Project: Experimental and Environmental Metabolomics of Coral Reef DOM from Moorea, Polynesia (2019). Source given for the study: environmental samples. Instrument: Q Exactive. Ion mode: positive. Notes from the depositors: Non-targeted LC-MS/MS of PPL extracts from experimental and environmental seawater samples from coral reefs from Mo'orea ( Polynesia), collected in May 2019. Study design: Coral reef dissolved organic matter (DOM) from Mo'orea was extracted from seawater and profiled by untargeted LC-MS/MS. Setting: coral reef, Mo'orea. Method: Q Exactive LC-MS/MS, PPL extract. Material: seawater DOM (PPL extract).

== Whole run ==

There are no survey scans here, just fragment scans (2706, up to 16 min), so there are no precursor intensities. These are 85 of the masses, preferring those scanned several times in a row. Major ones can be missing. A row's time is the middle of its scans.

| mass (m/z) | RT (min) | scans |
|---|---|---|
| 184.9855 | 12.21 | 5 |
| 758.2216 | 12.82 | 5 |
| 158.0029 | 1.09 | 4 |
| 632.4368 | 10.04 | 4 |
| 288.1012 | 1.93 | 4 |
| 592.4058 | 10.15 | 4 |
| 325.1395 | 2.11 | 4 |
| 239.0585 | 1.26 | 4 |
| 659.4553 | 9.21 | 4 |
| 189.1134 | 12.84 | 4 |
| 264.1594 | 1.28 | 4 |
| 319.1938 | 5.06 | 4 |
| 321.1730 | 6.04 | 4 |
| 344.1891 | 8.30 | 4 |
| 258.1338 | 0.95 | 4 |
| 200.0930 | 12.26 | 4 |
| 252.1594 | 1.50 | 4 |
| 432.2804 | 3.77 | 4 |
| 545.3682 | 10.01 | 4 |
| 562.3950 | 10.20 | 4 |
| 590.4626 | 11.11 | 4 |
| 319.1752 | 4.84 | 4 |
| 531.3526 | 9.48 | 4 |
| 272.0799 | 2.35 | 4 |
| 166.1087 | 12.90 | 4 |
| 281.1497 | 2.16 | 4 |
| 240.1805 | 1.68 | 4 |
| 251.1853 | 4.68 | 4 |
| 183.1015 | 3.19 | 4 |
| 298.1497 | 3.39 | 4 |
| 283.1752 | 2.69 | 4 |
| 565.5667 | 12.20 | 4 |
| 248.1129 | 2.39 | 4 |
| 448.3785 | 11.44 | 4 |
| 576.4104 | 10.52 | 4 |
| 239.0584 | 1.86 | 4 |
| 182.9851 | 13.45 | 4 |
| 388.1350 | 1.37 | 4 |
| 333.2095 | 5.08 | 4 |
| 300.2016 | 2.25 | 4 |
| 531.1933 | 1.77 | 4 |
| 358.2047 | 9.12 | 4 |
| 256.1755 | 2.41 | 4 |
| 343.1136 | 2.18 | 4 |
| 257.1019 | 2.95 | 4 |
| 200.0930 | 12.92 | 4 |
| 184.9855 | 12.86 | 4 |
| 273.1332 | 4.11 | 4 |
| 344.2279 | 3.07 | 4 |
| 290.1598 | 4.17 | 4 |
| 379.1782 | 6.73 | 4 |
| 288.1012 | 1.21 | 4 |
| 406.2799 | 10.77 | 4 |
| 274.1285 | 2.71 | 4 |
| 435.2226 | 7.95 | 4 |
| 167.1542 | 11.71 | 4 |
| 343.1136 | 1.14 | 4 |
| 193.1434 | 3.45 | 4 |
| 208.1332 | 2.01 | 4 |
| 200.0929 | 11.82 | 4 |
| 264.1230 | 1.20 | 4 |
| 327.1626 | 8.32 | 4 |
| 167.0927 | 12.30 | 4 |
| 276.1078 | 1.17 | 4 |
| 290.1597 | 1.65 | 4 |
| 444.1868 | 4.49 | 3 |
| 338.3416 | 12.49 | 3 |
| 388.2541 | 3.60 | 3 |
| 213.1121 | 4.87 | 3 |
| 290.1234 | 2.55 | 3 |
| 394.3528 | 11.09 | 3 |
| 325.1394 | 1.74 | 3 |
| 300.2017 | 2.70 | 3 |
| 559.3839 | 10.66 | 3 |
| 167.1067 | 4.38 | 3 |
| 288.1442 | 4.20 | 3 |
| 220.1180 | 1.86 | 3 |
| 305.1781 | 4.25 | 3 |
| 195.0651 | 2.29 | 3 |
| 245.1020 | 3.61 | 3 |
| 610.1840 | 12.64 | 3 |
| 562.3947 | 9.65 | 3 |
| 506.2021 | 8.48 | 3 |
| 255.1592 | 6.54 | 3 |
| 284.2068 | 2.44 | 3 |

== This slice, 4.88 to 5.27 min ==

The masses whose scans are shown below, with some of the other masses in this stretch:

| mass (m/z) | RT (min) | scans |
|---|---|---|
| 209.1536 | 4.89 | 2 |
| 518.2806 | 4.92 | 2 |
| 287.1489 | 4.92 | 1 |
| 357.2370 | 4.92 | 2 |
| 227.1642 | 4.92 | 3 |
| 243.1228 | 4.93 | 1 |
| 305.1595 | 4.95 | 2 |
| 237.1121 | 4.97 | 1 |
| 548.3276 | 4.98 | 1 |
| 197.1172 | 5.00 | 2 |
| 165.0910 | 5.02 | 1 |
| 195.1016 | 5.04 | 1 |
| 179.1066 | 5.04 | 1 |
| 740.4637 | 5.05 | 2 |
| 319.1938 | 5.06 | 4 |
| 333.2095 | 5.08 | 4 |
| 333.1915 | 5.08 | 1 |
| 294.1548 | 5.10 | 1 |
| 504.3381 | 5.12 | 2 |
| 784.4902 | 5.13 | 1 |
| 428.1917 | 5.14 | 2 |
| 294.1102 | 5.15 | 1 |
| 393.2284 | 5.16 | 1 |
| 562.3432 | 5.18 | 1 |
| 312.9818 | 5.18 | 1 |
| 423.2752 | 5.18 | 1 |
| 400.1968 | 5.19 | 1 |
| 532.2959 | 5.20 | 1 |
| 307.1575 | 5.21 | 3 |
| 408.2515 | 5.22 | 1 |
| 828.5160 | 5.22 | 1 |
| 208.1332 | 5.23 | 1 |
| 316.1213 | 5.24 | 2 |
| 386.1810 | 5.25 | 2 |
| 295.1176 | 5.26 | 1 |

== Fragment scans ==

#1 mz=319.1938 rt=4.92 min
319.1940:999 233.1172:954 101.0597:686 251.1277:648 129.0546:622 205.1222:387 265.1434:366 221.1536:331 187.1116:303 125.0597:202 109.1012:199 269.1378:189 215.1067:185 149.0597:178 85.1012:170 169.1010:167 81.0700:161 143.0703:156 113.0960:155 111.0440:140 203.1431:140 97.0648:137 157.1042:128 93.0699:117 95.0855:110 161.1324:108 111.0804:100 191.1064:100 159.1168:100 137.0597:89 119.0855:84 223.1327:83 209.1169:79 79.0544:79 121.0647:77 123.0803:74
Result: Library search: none. No confident formula. Fragments with one fitting formula: 169.1010 C13H13+, 161.1324 C12H17+, 159.1168 C12H15+, 143.0703 C7H11O3+, 129.0546 C6H9O3+, 119.0855 C9H11+, 113.0960 C7H13O+, 111.0804 C7H11O+, 111.0440 C6H7O2+, 109.1012 C8H13+, 101.0597 C5H9O2+, 97.0648 C6H9O+, 95.0855 C7H11+, 93.0699 C7H9+, 85.1012 C6H13+, 81.0700 C6H9+, 79.0544 C6H7+.

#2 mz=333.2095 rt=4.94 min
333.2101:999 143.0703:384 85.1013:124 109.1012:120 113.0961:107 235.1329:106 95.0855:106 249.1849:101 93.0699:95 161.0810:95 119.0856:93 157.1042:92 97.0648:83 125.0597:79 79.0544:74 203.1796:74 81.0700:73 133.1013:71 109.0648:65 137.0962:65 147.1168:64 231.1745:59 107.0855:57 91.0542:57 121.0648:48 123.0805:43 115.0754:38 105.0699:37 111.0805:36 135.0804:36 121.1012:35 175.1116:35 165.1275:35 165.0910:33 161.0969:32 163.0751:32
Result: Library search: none. Ranked ion formulas (unconfirmed): C17H33O4S+, score 0.82. Top candidate: [M+H]+ of C17H32O4S. Assuming C17H33O4S+: fragment formulas: 249.1849 C16H25O2+, 231.1745 C16H23O+, 203.1796 C15H23+, 175.1116 C12H15O+, 165.1275 C11H17O+, 165.0910 C10H13O2+, 163.0751 C10H11O2+, 161.0969 C11H13O+, 161.0810 C7H13O4+, 157.1042 C9H17S+, 147.1168 C11H15+, 143.0703 C7H11O3+, 137.0962 C9H13O+, 135.0804 C9H11O+, 133.1013 C10H13+, 125.0597 C7H9O2+, 123.0805 C8H11O+, 121.0648 C8H9O+, 119.0856 C9H11+, 115.0754 C6H11O2+, 113.0961 C7H13O+, 111.0805 C7H11O+, 109.1012 C8H13+, 109.0648 C7H9O+, 107.0855 C8H11+, 105.0699 C8H9+, 97.0648 C6H9O+, 95.0855 C7H11+, 93.0699 C7H9+, 91.0542 C7H7+, 85.1013 C6H13+, 81.0700 C6H9+, 79.0544 C6H7+.

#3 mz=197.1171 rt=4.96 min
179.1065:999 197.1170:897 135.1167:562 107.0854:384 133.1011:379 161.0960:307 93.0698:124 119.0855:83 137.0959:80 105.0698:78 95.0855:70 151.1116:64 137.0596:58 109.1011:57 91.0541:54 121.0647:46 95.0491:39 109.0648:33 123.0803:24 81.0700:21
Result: Putatively Loliolide (C11H16O3, [M+H]+): O=C1C=C2C(C)(C)CC(O)CC2(C)O1. Class: Organoheterocyclic compounds / Benzofurans.
Assigned peaks:
  81.0700 C6H9+ (loss of C5H8O3)
  91.0541 C7H7+ (loss of C4H10O3)
  93.0698 C7H9+ (loss of C4H8O3)
  95.0491 C6H7O+ (loss of C5H10O2)
  95.0855 C7H11+ (loss of C4H6O3)
  105.0698 C8H9+ (loss of C3H8O3)
  107.0854 C8H11+ (loss of C3H6O3)
  109.0648 C7H9O+ (loss of C4H8O2)
  109.1011 C8H13+ (loss of C3H4O3)
  119.0855 C9H11+ (loss of C2H6O3)
  121.0647 C8H9O+ (loss of C3H8O2)
  123.0803 C8H11O+ (loss of C3H6O2)
  133.1011 C10H13+ (loss of CH2O2 + H2O)
  135.1167 C10H15+ (loss of CH2O3)
  137.0596 C8H9O2+ (loss of C3H8O)
  137.0959 C9H13O+ (loss of C2H4O2)
  151.1116 C10H15O+ (loss of CH2O2)
  161.0960 C11H13O+ (loss of 2 H2O)
  179.1065 C11H15O2+ (loss of H2O)
  197.1170 C11H17O3+ precursor

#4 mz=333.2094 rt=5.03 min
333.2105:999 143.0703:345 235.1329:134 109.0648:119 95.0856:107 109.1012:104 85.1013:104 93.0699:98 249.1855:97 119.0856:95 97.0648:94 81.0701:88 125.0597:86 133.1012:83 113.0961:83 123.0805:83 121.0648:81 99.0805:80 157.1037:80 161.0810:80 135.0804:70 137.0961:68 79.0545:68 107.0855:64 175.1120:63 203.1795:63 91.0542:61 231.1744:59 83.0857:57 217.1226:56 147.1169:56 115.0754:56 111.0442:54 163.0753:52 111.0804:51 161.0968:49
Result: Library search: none. No confident formula. Fragments with one fitting formula: 161.0810 C7H13O4+, 147.1169 C11H15+, 143.0703 C7H11O3+, 133.1012 C10H13+, 125.0597 C7H9O2+, 123.0805 C8H11O+, 121.0648 C8H9O+, 119.0856 C9H11+, 115.0754 C6H11O2+, 113.0961 C7H13O+, 111.0804 C7H11O+, 111.0442 C6H7O2+, 109.1012 C8H13+, 109.0648 C7H9O+, 107.0855 C8H11+, 99.0805 C6H11O+, 97.0648 C6H9O+, 95.0856 C7H11+, 93.0699 C7H9+, 91.0542 C7H7+, 85.1013 C6H13+, 83.0857 C6H11+, 81.0701 C6H9+, 79.0545 C6H7+. Possible markers: 91.0542 (benzyl or tropylium).

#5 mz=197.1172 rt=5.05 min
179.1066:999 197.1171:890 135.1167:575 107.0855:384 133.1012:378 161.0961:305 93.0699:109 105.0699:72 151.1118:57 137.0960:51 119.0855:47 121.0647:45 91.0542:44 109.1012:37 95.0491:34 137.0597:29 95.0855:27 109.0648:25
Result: [M+H]+ of Loliolide (C11H16O3); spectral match. CC1(C)CC(O)CC2(C)OC(=O)C=C12. (Benzofurans).
Assigned peaks:
  91.0542 C7H7+ (loss of C4H10O3)
  93.0699 C7H9+ (loss of C4H8O3)
  95.0491 C6H7O+ (loss of C5H10O2)
  95.0855 C7H11+ (loss of C4H6O3)
  105.0699 C8H9+ (loss of C3H8O3)
  107.0855 C8H11+ (loss of C3H6O3)
  109.0648 C7H9O+ (loss of C4H8O2)
  109.1012 C8H13+ (loss of C3H4O3)
  119.0855 C9H11+ (loss of C2H6O3)
  121.0647 C8H9O+ (loss of C3H8O2)
  133.1012 C10H13+ (loss of CH2O2 + H2O)
  135.1167 C10H15+ (loss of CH2O3)
  137.0597 C8H9O2+ (loss of C3H8O)
  137.0960 C9H13O+ (loss of C2H4O2)
  151.1118 C10H15O+ (loss of CH2O2)
  161.0961 C11H13O+ (loss of 2 H2O)
  179.1066 C11H15O2+ (loss of H2O)
  197.1171 C11H17O3+ precursor

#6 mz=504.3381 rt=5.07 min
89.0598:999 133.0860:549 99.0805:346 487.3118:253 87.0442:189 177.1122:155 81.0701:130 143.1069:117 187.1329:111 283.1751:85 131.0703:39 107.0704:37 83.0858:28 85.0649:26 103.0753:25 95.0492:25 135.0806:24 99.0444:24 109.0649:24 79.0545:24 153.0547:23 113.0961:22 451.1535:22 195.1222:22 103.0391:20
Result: Likely formula C22H46O11 ([M+NH4]+, ion C22H50NO11+). (p = 0.97). Class: Organooxygen compounds.
Assigned peaks:
  81.0701 C6H9+
  87.0442 C4H7O2+
  89.0598 C4H9O2+
  99.0805 C6H11O+
  133.0860 C6H13O3+
  143.1069 C8H15O2+
  177.1122 C8H17O4+
  187.1329 C10H19O3+
  283.1751 C12H27O7+
  487.3118 C22H47O11+ (loss of NH3)

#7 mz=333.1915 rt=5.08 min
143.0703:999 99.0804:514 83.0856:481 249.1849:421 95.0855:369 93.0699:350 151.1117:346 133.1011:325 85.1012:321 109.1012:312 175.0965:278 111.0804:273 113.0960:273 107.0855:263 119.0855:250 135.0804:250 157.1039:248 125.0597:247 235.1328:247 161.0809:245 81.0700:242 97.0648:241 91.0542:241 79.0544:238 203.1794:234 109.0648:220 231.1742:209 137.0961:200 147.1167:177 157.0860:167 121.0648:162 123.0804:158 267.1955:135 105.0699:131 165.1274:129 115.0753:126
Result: Best ion formula, uncertain: C16H29O7+. Another ion of the same compound would help confirm this. (p = 0.54).
Assigned peaks:
  79.0544 C6H7+
  81.0700 C6H9+
  83.0856 C6H11+
  85.1012 C6H13+
  91.0542 C7H7+
  93.0699 C7H9+
  95.0855 C7H11+
  97.0648 C6H9O+
  99.0804 C6H11O+
  105.0699 C8H9+
  107.0855 C8H11+
  109.0648 C7H9O+
  109.1012 C8H13+
  111.0804 C7H11O+
  113.0960 C7H13O+
  115.0753 C6H11O2+
  119.0855 C9H11+
  121.0648 C8H9O+
  123.0804 C8H11O+
  125.0597 C7H9O2+
  133.1011 C10H13+
  135.0804 C9H11O+
  137.0961 C9H13O+ (loss of C7H16O6)
  143.0703 C7H11O3+ (loss of C9H18O4)
  147.1167 C11H15+
  151.1117 C10H15O+ (loss of C6H14O6)
  157.0860 C8H13O3+ (loss of C8H16O4)
  161.0809 C7H13O4+ (loss of C9H16O3)
  165.1274 C11H17O+ (loss of C5H12O6)
  175.0965 C8H15O4+ (loss of C8H14O3)
  203.1794 C15H23+
  235.1328 C14H19O3+

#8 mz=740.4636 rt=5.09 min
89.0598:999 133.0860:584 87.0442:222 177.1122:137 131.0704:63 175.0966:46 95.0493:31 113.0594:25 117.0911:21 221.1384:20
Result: [M+NH4]+ of C32H66O17, probably HO-PEG16-OH, OCCOCCOCCOCCOCCOCCOCCOCCOCCOCCOCCOCCOCCOCCOCCOCCO. (p = 0.82). Class: Organooxygen compounds.
Assigned peaks:
  87.0442 C4H7O2+
  89.0598 C4H9O2+ (*CCOCCO)
  131.0704 C6H11O3+
  133.0860 C6H13O3+ (*CCOCCOCCO)
  175.0966 C8H15O4+
  177.1122 C8H17O4+ (*CCOCCOCCOCCO)
Structure candidates for C32H66O17 [M+NH4]+, most likely first:
  HO-PEG16-OH, OCCOCCOCCOCCOCCOCCOCCOCCOCCOCCOCCOCCOCCOCCOCCOCCO, p=0.82
  other, p=0.18

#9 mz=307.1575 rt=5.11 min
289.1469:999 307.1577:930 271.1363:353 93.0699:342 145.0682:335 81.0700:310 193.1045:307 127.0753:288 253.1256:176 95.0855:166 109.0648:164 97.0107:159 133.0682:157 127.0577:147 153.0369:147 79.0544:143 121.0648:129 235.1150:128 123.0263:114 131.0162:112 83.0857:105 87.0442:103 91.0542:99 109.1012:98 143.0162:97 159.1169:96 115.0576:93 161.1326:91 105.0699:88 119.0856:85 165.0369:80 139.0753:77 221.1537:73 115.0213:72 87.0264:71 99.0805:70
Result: Formula C14H26O5S ([M+H]+), rings plus double bonds: 2. No structure assigned.
Assigned peaks:
  79.0544 C6H7+
  81.0700 C6H9+
  83.0857 C6H11+
  87.0264 C4H7S+
  87.0442 C4H7O2+
  91.0542 C7H7+
  93.0699 C7H9+
  95.0855 C7H11+
  97.0107 C5H5S+
  99.0805 C6H11O+
  105.0699 C8H9+
  109.0648 C7H9O+
  109.1012 C8H13+ (loss of C6H14O5S)
  115.0213 C5H7OS+ (loss of C9H20O4)
  115.0576 C6H11S+ (loss of C8H16O5)
  119.0856 C9H11+
  121.0648 C8H9O+
  123.0263 C7H7S+
  127.0577 C7H11S+ (loss of C7H16O5)
  127.0753 C7H11O2+ (loss of C7H16O3S)
  131.0162 C5H7O2S+ (loss of C9H20O3)
  133.0682 C6H13OS+ (loss of C8H14O4)
  139.0753 C8H11O2+
  143.0162 C6H7O2S+
  145.0682 C7H13OS+ (loss of C7H14O4)
  153.0369 C8H9OS+
  159.1169 C12H15+
  161.1326 C12H17+
  165.0369 C9H9OS+
  193.1045 C12H17S+
  221.1537 C14H21O2+
  235.1150 C14H19OS+
  253.1256 C14H21O2S+ (loss of 3 H2O)
  271.1363 C14H23O3S+ (loss of 2 H2O)
  289.1469 C14H25O4S+ (loss of H2O)
  307.1577 C14H27O5S+ precursor

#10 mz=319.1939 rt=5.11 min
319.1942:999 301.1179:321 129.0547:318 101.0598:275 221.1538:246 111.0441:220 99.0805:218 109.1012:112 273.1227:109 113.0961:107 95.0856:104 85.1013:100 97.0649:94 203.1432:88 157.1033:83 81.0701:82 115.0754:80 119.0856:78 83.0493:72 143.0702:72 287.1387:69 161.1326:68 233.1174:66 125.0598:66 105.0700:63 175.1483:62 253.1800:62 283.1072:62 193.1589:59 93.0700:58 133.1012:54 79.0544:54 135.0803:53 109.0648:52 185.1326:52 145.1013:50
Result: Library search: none. No confident formula. Fragments with one fitting formula: 161.1326 C12H17+, 145.1013 C11H13+, 143.0702 C7H11O3+, 133.1012 C10H13+, 129.0547 C6H9O3+, 119.0856 C9H11+, 115.0754 C6H11O2+, 113.0961 C7H13O+, 111.0441 C6H7O2+, 109.1012 C8H13+, 109.0648 C7H9O+, 105.0700 C8H9+, 101.0598 C5H9O2+, 99.0805 C6H11O+, 97.0649 C6H9O+, 95.0856 C7H11+, 93.0700 C7H9+, 85.1013 C6H13+, 83.0493 C5H7O+, 81.0701 C6H9+, 79.0544 C6H7+.

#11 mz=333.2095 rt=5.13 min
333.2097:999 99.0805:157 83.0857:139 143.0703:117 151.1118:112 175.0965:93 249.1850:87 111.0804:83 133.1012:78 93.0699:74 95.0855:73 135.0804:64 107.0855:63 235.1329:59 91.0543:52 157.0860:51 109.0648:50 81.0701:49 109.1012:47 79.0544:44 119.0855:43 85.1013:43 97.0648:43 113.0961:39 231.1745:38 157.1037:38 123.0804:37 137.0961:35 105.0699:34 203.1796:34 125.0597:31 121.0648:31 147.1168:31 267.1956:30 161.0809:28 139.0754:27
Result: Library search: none. Ranked ion formulas (unconfirmed): C17H33O4S+, score 0.85. Top candidate: [M+H]+ of C17H32O4S. Assuming C17H33O4S+: fragments: 267.1956 C16H27O3+, 249.1850 C16H25O2+, 231.1745 C16H23O+, 203.1796 C15H23+, 175.0965 C8H15O4+, 161.0809 C7H13O4+, 157.1037 C9H17S+, 157.0860 C8H13O3+, 151.1118 C10H15O+, 147.1168 C11H15+, 143.0703 C7H11O3+, 139.0754 C8H11O2+, 137.0961 C9H13O+, 135.0804 C9H11O+, 133.1012 C10H13+, 125.0597 C7H9O2+, 123.0804 C8H11O+, 121.0648 C8H9O+, 119.0855 C9H11+, 113.0961 C7H13O+, 111.0804 C7H11O+, 109.1012 C8H13+, 109.0648 C7H9O+, 107.0855 C8H11+, 105.0699 C8H9+, 99.0805 C6H11O+, 97.0648 C6H9O+, 95.0855 C7H11+, 93.0699 C7H9+, 91.0543 C7H7+, 85.1013 C6H13+, 83.0857 C6H11+, 81.0701 C6H9+, 79.0544 C6H7+.

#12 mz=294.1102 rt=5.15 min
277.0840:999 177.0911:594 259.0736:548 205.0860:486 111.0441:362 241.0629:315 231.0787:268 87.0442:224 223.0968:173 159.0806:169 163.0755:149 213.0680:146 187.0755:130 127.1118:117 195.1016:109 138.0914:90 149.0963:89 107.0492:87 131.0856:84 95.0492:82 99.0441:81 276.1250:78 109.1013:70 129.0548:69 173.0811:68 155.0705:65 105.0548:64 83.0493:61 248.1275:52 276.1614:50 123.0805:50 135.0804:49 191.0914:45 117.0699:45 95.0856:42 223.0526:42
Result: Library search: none. Ranked ion formulas (unconfirmed): C11H21NO6P+, score 0.67; C16H17NNaO3+, score 0.22. Top candidate: [M+H]+ of C11H20NO6P. Assuming C11H21NO6P+: assigned product ions: 277.0840 C11H18O6P+, 259.0736 C11H16O5P+, 241.0629 C11H14O4P+, 231.0787 C10H16O4P+, 223.0526 C11H12O3P+, 213.0680 C10H14O3P+, 195.1016 C11H15O3+, 163.0755 C10H11O2+, 159.0806 C11H11O+, 155.0705 C8H11O3+, 149.0963 C10H13O+, 138.0914 C8H12NO+, 135.0804 C9H11O+, 131.0856 C10H11+, 129.0548 C6H9O3+, 127.1118 C8H15O+, 123.0805 C8H11O+, 117.0699 C9H9+, 111.0441 C6H7O2+, 109.1013 C8H13+, 107.0492 C7H7O+, 105.0548 C4H9O3+, 99.0441 C5H7O2+, 95.0856 C7H11+, 95.0492 C6H7O+, 87.0442 C4H7O2+, 83.0493 C5H7O+. Mass differences fit NH3 to 277.0840, H2O + NH3 to 259.0736.

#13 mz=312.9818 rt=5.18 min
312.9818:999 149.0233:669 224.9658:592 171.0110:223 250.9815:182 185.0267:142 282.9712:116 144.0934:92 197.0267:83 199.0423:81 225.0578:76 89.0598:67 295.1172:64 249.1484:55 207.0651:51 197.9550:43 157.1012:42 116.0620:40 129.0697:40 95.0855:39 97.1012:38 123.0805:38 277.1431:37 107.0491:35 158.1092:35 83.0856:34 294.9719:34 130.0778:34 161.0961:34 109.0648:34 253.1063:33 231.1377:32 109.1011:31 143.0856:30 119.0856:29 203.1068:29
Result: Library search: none. No confident formula. Mass differences fit CH2O to 282.9712. Fragments with one fitting formula: 109.0648 C7H9O+, 107.0491 C7H7O+, 97.1012 C7H13+, 95.0855 C7H11+, 89.0598 C4H9O2+, 83.0856 C6H11+.

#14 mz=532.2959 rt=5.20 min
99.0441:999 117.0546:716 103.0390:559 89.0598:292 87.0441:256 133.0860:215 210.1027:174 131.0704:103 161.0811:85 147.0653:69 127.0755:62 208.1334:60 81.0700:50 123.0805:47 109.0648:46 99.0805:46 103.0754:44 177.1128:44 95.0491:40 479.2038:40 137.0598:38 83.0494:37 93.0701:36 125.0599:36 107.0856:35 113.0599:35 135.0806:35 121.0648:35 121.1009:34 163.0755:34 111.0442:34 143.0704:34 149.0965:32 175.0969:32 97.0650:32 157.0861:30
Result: Likely formula C22H42O13 ([M+NH4]+, ion C22H46NO13+). (p = 0.90). Class: Carboxylic acids and derivatives. This scan alone may not settle the call.
Assigned peaks:
  81.0700 C6H9+
  87.0441 C4H7O2+
  89.0598 C4H9O2+
  95.0491 C6H7O+
  99.0441 C5H7O2+
  99.0805 C6H11O+
  103.0390 C4H7O3+
  103.0754 C5H11O2+
  109.0648 C7H9O+
  117.0546 C5H9O3+
  123.0805 C8H11O+
  127.0755 C7H11O2+
  131.0704 C6H11O3+
  133.0860 C6H13O3+
  147.0653 C6H11O4+
  161.0811 C7H13O4+
  177.1128 C8H17O4+
  208.1334 C12H18NO2+

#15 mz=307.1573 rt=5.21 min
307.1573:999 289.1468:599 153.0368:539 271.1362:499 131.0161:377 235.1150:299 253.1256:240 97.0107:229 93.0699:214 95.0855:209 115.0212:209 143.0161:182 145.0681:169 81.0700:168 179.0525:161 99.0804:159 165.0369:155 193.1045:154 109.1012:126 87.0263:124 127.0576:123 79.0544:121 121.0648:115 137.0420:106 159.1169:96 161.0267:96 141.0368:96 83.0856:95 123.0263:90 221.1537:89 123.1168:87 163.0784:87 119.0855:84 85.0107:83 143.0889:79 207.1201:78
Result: Formula C14H26O5S ([M+H]+), rings plus double bonds: 2. No structure assigned.
Assigned peaks:
  79.0544 C6H7+
  81.0700 C6H9+
  83.0856 C6H11+
  85.0107 C4H5S+
  87.0263 C4H7S+
  93.0699 C7H9+
  95.0855 C7H11+
  97.0107 C5H5S+
  99.0804 C6H11O+
  109.1012 C8H13+ (loss of C6H14O5S)
  115.0212 C5H7OS+ (loss of C9H20O4)
  119.0855 C9H11+
  121.0648 C8H9O+
  123.0263 C7H7S+
  123.1168 C9H15+ (loss of C5H12O5S)
  127.0576 C7H11S+ (loss of C7H16O5)
  131.0161 C5H7O2S+ (loss of C9H20O3)
  137.0420 C8H9S+
  141.0368 C7H9OS+
  143.0161 C6H7O2S+
  143.0889 C8H15S+ (loss of C6H12O5)
  145.0681 C7H13OS+ (loss of C7H14O4)
  153.0368 C8H9OS+
  159.1169 C12H15+
  161.0267 C6H9O3S+ (loss of C8H18O2)
  163.0784 C7H15O2S+ (loss of C7H12O3)
  165.0369 C9H9OS+
  193.1045 C12H17S+
  207.1201 C13H19S+
  221.1537 C14H21O2+
  235.1150 C14H19OS+
  253.1256 C14H21O2S+ (loss of 3 H2O)
  271.1362 C14H23O3S+ (loss of 2 H2O)
  289.1468 C14H25O4S+ (loss of H2O)
  307.1573 C14H27O5S+ precursor

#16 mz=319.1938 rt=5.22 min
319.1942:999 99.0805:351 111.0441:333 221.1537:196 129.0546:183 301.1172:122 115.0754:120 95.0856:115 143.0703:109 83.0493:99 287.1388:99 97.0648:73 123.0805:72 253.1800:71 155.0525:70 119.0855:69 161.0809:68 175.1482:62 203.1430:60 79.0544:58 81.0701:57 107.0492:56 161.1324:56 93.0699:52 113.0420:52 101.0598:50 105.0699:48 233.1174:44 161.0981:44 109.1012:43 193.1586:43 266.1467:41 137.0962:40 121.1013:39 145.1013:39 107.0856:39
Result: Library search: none. Ranked ion formulas (unconfirmed): C16H31O4S+, score 0.71. Top candidate: [M+H]+ of C16H30O4S. Assuming C16H31O4S+: peaks explained: 253.1800 C15H25O3+, 221.1537 C14H21O2+, 203.1430 C14H19O+, 193.1586 C13H21O+, 175.1482 C13H19+, 161.1324 C12H17+, 161.0809 C7H13O4+, 155.0525 C8H11OS+, 145.1013 C11H13+, 143.0703 C7H11O3+, 137.0962 C9H13O+, 129.0546 C6H9O3+, 123.0805 C8H11O+, 119.0855 C9H11+, 115.0754 C6H11O2+, 113.0420 C6H9S+, 111.0441 C6H7O2+, 109.1012 C8H13+, 107.0856 C8H11+, 107.0492 C7H7O+, 105.0699 C8H9+, 101.0598 C5H9O2+, 99.0805 C6H11O+, 97.0648 C6H9O+, 95.0856 C7H11+, 93.0699 C7H9+, 83.0493 C5H7O+, 81.0701 C6H9+, 79.0544 C6H7+.

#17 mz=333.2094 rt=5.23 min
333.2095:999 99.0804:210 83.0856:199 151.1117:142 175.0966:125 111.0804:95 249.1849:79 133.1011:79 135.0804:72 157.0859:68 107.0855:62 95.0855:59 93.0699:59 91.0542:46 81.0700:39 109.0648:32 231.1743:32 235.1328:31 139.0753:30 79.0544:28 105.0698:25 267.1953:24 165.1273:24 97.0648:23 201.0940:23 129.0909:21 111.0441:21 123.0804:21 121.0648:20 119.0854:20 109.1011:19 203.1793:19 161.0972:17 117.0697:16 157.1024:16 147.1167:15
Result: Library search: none. Ranked ion formulas (unconfirmed): C17H33O4S+, score 0.87. Top candidate: [M+H]+ of C17H32O4S. Assuming C17H33O4S+: fragments: 267.1953 C16H27O3+, 249.1849 C16H25O2+, 231.1743 C16H23O+, 203.1793 C15H23+, 201.0940 C10H17O2S+, 175.0966 C8H15O4+, 165.1273 C11H17O+, 157.0859 C8H13O3+, 151.1117 C10H15O+, 147.1167 C11H15+, 139.0753 C8H11O2+, 135.0804 C9H11O+, 133.1011 C10H13+, 129.0909 C7H13O2+, 123.0804 C8H11O+, 121.0648 C8H9O+, 119.0854 C9H11+, 117.0697 C9H9+, 111.0804 C7H11O+, 111.0441 C6H7O2+, 109.1011 C8H13+, 109.0648 C7H9O+, 107.0855 C8H11+, 105.0698 C8H9+, 99.0804 C6H11O+, 97.0648 C6H9O+, 95.0855 C7H11+, 93.0699 C7H9+, 91.0542 C7H7+, 83.0856 C6H11+, 81.0700 C6H9+, 79.0544 C6H7+.

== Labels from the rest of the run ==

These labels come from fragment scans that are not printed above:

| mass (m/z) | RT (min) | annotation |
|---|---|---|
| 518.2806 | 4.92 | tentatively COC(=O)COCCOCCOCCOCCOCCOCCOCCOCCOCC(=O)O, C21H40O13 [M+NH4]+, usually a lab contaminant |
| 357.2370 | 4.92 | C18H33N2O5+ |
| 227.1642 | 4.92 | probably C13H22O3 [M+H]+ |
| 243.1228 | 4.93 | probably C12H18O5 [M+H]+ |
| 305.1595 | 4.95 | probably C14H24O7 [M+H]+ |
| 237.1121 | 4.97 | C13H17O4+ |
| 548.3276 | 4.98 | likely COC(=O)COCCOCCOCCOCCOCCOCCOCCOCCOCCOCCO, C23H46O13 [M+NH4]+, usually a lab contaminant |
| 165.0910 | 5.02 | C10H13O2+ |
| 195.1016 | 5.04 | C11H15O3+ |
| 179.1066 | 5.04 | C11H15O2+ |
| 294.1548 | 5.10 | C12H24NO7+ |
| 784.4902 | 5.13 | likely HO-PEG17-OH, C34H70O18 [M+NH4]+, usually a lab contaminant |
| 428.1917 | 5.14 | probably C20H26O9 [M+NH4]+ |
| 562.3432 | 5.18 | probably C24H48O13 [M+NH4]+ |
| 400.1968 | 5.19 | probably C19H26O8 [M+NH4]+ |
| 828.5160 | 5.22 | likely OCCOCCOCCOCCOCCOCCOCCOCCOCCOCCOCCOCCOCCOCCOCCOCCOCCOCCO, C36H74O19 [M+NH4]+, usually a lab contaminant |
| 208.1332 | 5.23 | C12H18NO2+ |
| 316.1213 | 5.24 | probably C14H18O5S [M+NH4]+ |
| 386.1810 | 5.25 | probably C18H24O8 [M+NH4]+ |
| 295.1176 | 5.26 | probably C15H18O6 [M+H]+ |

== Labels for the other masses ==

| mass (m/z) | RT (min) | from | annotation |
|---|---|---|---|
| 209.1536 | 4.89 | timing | probably [M+H-H2O]+ of the molecule that gives 227.1642 (C13H22O3) |
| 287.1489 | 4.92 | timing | probably [M+H-H2O]+ of the molecule that gives 305.1595 (C14H24O7) |
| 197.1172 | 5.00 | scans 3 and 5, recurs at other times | putatively Loliolide, C11H16O3 [M+H]+ (perhaps background, or a peak's tail) |
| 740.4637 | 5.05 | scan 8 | likely HO-PEG16-OH, C32H66O17 [M+NH4]+, usually a lab contaminant |
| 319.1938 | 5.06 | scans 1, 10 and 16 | not assigned |
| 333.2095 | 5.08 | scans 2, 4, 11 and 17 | not assigned |
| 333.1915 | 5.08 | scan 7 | tentatively C16H29O7+ |
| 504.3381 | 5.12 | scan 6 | probably C22H46O11 [M+NH4]+, in a PEG-type series, so probably a contaminant |
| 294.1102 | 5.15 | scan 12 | not assigned |
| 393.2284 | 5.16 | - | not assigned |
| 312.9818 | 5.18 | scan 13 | not assigned |
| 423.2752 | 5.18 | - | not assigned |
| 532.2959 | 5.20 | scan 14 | probably C22H42O13 [M+NH4]+ |
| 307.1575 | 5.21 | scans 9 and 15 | probably C14H26O5S [M+H]+ |
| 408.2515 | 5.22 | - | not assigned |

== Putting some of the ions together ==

- At 4.92 min, 2 masses probably come from one molecule, C13H22O3: 227.1642 [M+H]+ and 209.1536 [M+H-H2O]+.
- At 4.95 min, 2 masses probably come from one molecule, C14H24O7: 305.1595 [M+H]+ and 287.1489 [M+H-H2O]+.